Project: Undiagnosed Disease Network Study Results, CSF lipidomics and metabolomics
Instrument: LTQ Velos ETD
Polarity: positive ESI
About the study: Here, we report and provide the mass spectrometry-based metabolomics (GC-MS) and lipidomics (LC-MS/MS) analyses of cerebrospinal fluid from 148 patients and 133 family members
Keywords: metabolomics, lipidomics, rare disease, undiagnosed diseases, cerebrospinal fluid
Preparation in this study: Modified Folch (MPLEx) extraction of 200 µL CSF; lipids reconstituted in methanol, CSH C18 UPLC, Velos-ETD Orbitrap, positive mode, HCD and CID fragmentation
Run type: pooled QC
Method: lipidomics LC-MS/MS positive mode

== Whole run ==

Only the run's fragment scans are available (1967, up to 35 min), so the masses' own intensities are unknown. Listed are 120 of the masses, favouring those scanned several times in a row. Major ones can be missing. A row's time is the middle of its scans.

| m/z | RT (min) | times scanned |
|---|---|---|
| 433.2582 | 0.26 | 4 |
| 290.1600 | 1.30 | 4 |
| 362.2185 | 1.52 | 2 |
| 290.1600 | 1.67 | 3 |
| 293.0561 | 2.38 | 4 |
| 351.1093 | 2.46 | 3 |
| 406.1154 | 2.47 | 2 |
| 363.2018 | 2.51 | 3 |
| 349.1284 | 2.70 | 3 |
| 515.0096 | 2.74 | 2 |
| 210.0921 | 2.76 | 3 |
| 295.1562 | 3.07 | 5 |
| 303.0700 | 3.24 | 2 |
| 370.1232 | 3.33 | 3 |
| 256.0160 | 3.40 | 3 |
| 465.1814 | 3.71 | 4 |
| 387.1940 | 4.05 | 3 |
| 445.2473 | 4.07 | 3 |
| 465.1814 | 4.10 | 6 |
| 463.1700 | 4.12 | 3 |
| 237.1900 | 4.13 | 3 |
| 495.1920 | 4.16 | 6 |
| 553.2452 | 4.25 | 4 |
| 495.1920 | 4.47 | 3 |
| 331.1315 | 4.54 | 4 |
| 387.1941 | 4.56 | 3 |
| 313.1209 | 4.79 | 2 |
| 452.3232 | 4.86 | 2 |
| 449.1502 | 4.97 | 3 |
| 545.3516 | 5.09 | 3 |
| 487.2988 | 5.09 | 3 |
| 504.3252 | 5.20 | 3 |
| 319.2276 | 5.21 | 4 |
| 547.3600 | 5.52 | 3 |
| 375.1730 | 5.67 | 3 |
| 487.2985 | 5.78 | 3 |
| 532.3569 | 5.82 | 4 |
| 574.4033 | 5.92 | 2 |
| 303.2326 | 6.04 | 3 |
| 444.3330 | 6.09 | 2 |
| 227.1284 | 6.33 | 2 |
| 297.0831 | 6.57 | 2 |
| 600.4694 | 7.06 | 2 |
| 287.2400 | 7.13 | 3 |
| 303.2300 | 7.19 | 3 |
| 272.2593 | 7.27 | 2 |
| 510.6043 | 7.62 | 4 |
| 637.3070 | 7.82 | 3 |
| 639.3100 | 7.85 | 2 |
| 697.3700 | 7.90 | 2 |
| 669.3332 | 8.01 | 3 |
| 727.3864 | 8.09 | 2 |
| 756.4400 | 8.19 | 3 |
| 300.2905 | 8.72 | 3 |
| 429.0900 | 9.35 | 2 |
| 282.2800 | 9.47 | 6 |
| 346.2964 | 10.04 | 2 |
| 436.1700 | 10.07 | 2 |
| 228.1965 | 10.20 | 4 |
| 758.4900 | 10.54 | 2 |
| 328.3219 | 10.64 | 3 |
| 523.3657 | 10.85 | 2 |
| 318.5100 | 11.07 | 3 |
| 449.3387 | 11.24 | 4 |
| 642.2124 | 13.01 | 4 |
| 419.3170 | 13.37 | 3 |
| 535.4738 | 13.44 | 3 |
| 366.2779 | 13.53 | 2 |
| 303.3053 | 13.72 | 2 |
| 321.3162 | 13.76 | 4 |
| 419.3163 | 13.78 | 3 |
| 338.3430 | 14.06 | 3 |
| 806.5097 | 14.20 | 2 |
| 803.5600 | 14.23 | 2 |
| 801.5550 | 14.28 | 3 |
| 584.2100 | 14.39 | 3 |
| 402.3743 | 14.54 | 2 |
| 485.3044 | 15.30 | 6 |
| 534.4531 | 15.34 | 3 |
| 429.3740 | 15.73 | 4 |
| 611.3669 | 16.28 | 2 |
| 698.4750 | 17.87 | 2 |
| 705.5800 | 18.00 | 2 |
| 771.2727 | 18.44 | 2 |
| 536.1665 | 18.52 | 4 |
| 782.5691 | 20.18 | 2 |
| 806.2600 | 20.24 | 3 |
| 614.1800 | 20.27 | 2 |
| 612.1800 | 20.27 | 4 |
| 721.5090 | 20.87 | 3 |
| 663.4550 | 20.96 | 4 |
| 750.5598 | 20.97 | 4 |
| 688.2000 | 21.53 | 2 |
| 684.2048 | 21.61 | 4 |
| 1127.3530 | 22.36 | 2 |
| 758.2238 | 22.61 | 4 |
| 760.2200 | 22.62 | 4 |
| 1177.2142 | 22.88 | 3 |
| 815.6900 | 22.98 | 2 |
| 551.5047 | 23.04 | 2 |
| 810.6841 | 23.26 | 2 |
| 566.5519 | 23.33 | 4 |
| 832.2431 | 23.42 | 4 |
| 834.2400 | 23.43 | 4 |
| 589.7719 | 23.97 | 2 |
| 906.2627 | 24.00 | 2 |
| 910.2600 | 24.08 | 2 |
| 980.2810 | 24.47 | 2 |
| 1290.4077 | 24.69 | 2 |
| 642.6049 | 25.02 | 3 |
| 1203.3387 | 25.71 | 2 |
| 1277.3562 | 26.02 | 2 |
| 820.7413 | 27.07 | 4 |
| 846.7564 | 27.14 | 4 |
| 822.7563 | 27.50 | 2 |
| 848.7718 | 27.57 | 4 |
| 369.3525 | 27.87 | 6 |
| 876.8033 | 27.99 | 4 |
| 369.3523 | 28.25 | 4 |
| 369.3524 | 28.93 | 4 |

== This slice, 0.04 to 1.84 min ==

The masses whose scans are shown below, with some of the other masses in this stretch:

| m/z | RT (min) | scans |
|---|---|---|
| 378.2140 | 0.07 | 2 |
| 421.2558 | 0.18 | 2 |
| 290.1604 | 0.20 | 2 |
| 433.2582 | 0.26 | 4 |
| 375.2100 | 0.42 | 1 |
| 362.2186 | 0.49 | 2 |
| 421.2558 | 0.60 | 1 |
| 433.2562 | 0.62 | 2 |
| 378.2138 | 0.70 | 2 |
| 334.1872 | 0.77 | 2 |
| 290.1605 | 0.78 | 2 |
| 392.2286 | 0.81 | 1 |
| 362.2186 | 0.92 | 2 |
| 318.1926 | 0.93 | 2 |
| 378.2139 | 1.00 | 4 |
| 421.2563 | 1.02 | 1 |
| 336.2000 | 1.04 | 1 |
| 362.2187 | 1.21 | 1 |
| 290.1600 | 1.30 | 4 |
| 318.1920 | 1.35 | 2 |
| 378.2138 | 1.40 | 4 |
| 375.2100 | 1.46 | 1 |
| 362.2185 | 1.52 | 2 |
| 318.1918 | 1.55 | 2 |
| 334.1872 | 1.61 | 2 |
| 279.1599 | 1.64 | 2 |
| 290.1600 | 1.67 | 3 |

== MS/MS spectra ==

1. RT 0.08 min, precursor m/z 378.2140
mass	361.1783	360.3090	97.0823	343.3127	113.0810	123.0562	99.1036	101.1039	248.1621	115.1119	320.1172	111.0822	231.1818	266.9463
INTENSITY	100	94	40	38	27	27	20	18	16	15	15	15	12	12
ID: Tentative composition C17H32NO8+. A better scan would help confirm this. Some main peaks are unassigned, so the spectrum may be mixed.

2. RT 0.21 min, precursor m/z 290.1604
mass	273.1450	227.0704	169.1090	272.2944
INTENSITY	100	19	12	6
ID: The ion is C13H24NO6+. A better scan would help confirm this. Some main peaks are unassigned, so the spectrum may be mixed.

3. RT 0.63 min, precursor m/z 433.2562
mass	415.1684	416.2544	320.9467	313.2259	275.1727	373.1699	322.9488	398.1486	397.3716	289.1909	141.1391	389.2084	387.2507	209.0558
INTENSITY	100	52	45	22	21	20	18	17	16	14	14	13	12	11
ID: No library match. Formula: undetermined. Losses from the precursor: CH2O2 to 387.2507. Small ions: 141.1391 C8H17N2+.

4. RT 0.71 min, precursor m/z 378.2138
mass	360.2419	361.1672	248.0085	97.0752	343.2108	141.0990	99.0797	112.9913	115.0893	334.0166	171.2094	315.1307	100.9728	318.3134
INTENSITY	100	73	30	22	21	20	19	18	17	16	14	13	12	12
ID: The ion is C17H32NO8+. A better scan would help confirm this. Some main peaks are unassigned, so the spectrum may be mixed.

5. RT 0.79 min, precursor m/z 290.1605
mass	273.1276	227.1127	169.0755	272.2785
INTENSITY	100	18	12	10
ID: The ion is C13H24NO6+. A better scan would help confirm this. Some main peaks are unassigned, so the spectrum may be mixed.

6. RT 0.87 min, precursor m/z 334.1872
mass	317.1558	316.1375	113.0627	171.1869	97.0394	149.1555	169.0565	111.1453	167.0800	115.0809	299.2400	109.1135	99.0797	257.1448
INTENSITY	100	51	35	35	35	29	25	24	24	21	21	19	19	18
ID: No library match. Formula: undetermined. Small ions: 171.1869 C10H23N2+, 97.0394 C4H5N2O+.

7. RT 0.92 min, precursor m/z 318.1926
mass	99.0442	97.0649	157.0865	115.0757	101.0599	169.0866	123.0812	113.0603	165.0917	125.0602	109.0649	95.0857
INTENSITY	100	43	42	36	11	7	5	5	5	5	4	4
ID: Likely formula C15H24O6 ([M+NH4]+, ion C15H28NO6+).
Assigned peaks: 95.0857 C7H11+ | 97.0649 C6H9O+ | 99.0442 C5H7O2+ | 101.0599 C5H9O2+ | 109.0649 C7H9O+ | 113.0603 C6H9O2+ | 115.0757 C6H11O2+ | 123.0812 C8H11O+ | 125.0602 C7H9O2+ | 157.0865 C8H13O3+ | 165.0917 C10H13O2+ | 169.0866 C9H13O3+

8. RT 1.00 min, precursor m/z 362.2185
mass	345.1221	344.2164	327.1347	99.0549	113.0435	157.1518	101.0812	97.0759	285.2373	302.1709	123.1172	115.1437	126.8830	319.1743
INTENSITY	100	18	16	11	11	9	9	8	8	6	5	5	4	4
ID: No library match. Formula: undetermined. Small ions: 123.1172 C9H15+, 97.0759 C5H9N2+.

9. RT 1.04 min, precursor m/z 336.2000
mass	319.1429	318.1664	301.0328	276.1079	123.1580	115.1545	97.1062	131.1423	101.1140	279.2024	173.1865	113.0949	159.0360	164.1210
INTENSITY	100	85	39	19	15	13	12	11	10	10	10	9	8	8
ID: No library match. Formula: undetermined.

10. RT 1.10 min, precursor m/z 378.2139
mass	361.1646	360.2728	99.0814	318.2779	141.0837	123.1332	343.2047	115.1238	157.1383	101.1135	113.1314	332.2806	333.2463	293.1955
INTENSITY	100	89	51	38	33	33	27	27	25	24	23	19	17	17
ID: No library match. Formula: undetermined. Small ions: 115.1238 C6H15N2+, 99.0814 C6H11O+.

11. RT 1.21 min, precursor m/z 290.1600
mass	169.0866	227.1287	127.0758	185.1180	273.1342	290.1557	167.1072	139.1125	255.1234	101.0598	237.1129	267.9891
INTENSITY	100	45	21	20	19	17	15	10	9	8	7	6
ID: The ion is C13H24NO6+.
Assigned peaks: 101.0598 C5H9O2+ | 127.0758 C7H11O2+ | 139.1125 C9H15O+ | 167.1072 C10H15O2+ | 169.0866 C9H13O3+ | 185.1180 C10H17O3+ | 227.1287 C12H19O4+ (CH5NO2 lost) | 237.1129 C13H17O4+ (2 H2O + NH3 lost) | 255.1234 C13H19O5+ (H2O + NH3 lost) | 273.1342 C13H21O6+ (NH3 lost)

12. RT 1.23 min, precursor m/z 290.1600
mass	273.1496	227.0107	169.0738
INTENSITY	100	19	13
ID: The ion is C13H24NO6+. A better scan would help confirm this. Some main peaks are unassigned, so the spectrum may be mixed.

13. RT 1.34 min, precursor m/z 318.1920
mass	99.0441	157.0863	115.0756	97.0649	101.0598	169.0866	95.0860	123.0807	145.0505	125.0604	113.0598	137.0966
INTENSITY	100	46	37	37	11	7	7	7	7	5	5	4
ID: Likely formula C15H24O6 ([M+NH4]+, ion C15H28NO6+).
Assigned peaks: 95.0860 C7H11+ | 97.0649 C6H9O+ | 99.0441 C5H7O2+ | 101.0598 C5H9O2+ | 113.0598 C6H9O2+ | 115.0756 C6H11O2+ | 123.0807 C8H11O+ | 125.0604 C7H9O2+ | 137.0966 C9H13O+ | 145.0505 C6H9O4+ | 157.0863 C8H13O3+ | 169.0866 C9H13O3+

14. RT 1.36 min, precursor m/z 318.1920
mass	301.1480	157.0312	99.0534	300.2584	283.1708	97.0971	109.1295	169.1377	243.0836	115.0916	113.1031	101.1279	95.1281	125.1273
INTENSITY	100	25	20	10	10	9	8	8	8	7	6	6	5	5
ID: The ion is C15H28NO6+. A better scan would help confirm this. Some main peaks are unassigned, so the spectrum may be mixed.

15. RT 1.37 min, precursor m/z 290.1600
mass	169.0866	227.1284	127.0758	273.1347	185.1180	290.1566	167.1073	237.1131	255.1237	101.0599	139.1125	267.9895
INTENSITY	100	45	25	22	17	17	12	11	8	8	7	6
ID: Likely formula C13H20O6 ([M+NH4]+, ion C13H24NO6+).
Ranked candidates for C13H20O6 [M+NH4]+: 6,8-dioxotridecanedioic acid, O=C(O)CCCCC(=O)CC(=O)CCCCC(=O)O 5% | CCC1CC(=O)OC(C)CC(=O)OC(C)CC(=O)O1 3% | CC(C)(CC(=O)CC(=O)CC(C)(C)C(=O)O)C(=O)O (in silico) 3% | something else 89%
Assigned peaks: 101.0599 C5H9O2+ | 127.0758 C7H11O2+ | 139.1125 C9H15O+ | 167.1073 C10H15O2+ | 169.0866 C9H13O3+ | 185.1180 C10H17O3+ | 227.1284 C12H19O4+ (CH5NO2 lost) | 237.1131 C13H17O4+ (2 H2O + NH3 lost) | 255.1237 C13H19O5+ (H2O + NH3 lost) | 273.1347 C13H21O6+ (NH3 lost)

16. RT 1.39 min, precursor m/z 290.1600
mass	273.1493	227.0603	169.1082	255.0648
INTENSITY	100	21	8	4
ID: The ion is C13H24NO6+. A better scan would help confirm this. Some main peaks are unassigned, so the spectrum may be mixed.

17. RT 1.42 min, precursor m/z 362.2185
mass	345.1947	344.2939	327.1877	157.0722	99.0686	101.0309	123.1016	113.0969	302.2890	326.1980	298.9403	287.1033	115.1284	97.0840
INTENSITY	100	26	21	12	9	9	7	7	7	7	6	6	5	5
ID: The ion is C17H32NO7+. A better scan would help confirm this.

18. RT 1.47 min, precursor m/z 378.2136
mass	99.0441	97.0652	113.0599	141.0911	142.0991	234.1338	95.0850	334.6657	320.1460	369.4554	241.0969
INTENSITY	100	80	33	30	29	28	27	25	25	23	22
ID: Tentative composition C17H32NO8+. A better scan would help confirm this.
Assigned peaks: 95.0850 C7H11+ | 97.0652 C6H9O+ | 99.0441 C5H7O2+ | 113.0599 C6H9O2+ | 141.0911 C8H13O2+ | 234.1338 C10H20NO5+

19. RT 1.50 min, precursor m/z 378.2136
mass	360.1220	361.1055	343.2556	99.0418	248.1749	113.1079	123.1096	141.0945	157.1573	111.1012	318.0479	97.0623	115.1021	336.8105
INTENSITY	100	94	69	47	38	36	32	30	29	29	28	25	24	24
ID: Tentative composition C17H32NO8+. A better scan would help confirm this.

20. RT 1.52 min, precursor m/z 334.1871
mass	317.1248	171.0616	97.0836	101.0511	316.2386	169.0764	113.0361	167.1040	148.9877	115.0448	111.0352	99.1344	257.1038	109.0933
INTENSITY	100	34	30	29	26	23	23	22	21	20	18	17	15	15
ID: Tentative composition C15H28NO7+. A better scan would help confirm this. Some main peaks are unassigned, so the spectrum may be mixed.

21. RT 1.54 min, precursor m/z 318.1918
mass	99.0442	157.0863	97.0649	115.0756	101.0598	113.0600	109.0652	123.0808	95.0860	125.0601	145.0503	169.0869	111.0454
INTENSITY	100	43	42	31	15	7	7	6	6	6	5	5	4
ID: Likely formula C15H24O6 ([M+NH4]+, ion C15H28NO6+).
Assigned peaks: 95.0860 C7H11+ | 97.0649 C6H9O+ | 99.0442 C5H7O2+ | 101.0598 C5H9O2+ | 109.0652 C7H9O+ | 111.0454 C6H7O2+ | 113.0600 C6H9O2+ | 115.0756 C6H11O2+ | 123.0808 C8H11O+ | 125.0601 C7H9O2+ | 145.0503 C6H9O4+ | 157.0863 C8H13O3+ | 169.0869 C9H13O3+

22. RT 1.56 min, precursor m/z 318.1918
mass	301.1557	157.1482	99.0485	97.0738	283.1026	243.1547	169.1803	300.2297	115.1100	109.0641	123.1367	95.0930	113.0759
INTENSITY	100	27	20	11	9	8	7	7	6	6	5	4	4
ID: The ion is C15H28NO6+. A better scan would help confirm this. Some main peaks are unassigned, so the spectrum may be mixed.

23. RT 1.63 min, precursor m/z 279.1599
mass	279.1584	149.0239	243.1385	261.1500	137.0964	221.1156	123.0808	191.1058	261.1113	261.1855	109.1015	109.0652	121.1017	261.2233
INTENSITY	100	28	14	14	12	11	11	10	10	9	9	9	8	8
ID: Likely formula C16H22O4 ([M+H]+, ion C16H23O4+).
Ranked candidates for C16H22O4 [M+H]+: Dibutyl phthalate, CCCCOC(=O)c1ccccc1C(=O)OCCCC 16% | something else 84%
Assigned peaks: 109.0652 C7H9O+ | 109.1015 C8H13+ | 121.1017 C9H13+ | 123.0808 C8H11O+ | 137.0964 C9H13O+ | 149.0239 C8H5O3+ | 243.1385 C16H19O2+ (2 H2O lost) | 261.1500 C16H21O3+ (H2O lost) | 279.1584 C16H23O4+ (precursor)

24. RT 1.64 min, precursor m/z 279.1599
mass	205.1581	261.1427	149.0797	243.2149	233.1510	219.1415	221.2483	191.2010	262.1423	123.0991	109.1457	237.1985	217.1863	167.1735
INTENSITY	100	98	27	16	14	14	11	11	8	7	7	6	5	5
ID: The ion is C16H23O4+. A better scan would help confirm this.

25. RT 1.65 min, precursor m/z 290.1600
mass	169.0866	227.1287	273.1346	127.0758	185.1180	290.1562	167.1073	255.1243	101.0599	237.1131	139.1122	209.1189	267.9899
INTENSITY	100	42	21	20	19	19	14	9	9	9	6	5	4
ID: The ion is C13H24NO6+.
Assigned peaks: 101.0599 C5H9O2+ | 127.0758 C7H11O2+ | 139.1122 C9H15O+ | 167.1073 C10H15O2+ | 169.0866 C9H13O3+ | 185.1180 C10H17O3+ | 209.1189 C12H17O3+ | 227.1287 C12H19O4+ (CH5NO2 lost) | 237.1131 C13H17O4+ (2 H2O + NH3 lost) | 255.1243 C13H19O5+ (H2O + NH3 lost) | 273.1346 C13H21O6+ (NH3 lost)

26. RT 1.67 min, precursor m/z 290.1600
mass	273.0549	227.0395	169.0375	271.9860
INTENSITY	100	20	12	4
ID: The ion is C13H24NO6+. A better scan would help confirm this. Some main peaks are unassigned, so the spectrum may be mixed.

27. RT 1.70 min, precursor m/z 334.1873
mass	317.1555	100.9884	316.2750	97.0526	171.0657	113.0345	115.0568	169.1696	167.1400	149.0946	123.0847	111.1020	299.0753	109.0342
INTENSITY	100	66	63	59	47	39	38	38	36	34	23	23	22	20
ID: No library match. Formula: undetermined. Small ions: 113.0345 C4H5N2O2+.

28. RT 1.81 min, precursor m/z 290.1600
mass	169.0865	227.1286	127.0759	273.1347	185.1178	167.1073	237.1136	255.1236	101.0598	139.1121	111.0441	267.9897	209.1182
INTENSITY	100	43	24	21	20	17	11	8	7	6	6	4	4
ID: The ion is C13H24NO6+.
Assigned peaks: 101.0598 C5H9O2+ | 111.0441 C6H7O2+ | 127.0759 C7H11O2+ | 139.1121 C9H15O+ | 167.1073 C10H15O2+ | 169.0865 C9H13O3+ | 185.1178 C10H17O3+ | 209.1182 C12H17O3+ | 227.1286 C12H19O4+ (CH5NO2 lost) | 237.1136 C13H17O4+ (2 H2O + NH3 lost) | 255.1236 C13H19O5+ (H2O + NH3 lost) | 273.1347 C13H21O6+ (NH3 lost)

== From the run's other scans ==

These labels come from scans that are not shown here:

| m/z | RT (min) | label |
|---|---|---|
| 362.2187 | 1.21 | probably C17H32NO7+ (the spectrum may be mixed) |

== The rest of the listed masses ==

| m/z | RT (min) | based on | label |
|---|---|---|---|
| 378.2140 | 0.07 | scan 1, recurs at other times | tentatively C17H32NO8+ (the spectrum may be mixed) (perhaps background, or a peak's tail) |
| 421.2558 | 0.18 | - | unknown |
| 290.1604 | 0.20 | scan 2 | probably C13H24NO6+ (the spectrum may be mixed) |
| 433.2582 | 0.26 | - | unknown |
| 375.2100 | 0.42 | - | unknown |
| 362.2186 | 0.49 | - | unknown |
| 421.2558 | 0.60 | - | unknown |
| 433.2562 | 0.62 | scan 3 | unknown |
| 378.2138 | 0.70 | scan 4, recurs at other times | probably C17H32NO8+ (the spectrum may be mixed) (perhaps background, or a peak's tail) |
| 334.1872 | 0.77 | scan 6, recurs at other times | unknown (perhaps background, or a peak's tail) |
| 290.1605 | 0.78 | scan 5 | probably C13H24NO6+ (the spectrum may be mixed) |
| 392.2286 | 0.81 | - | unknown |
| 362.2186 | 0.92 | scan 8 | unknown |
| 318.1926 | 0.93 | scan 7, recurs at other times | probably C15H24O6 [M+NH4]+ (perhaps background, or a peak's tail) |
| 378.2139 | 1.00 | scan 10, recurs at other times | unknown (perhaps background, or a peak's tail) |
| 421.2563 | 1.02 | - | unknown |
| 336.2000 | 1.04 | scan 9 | unknown |
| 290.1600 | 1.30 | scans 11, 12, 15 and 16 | probably C13H20O6 [M+NH4]+ |
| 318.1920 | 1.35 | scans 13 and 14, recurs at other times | probably C15H24O6 [M+NH4]+ (perhaps background, or a peak's tail) |
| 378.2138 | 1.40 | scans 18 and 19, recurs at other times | tentatively C17H32NO8+ (perhaps background, or a peak's tail) |
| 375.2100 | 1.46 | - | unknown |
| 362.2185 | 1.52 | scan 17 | probably C17H32NO7+ |
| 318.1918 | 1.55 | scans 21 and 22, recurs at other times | probably C15H24O6 [M+NH4]+ (perhaps background, or a peak's tail) |
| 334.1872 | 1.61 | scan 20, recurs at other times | tentatively C15H28NO7+ (the spectrum may be mixed) (perhaps background, or a peak's tail) |
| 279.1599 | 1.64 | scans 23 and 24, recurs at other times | probably C16H22O4 [M+H]+ (perhaps background, or a peak's tail) |
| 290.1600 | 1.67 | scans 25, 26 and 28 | C13H24NO6+ |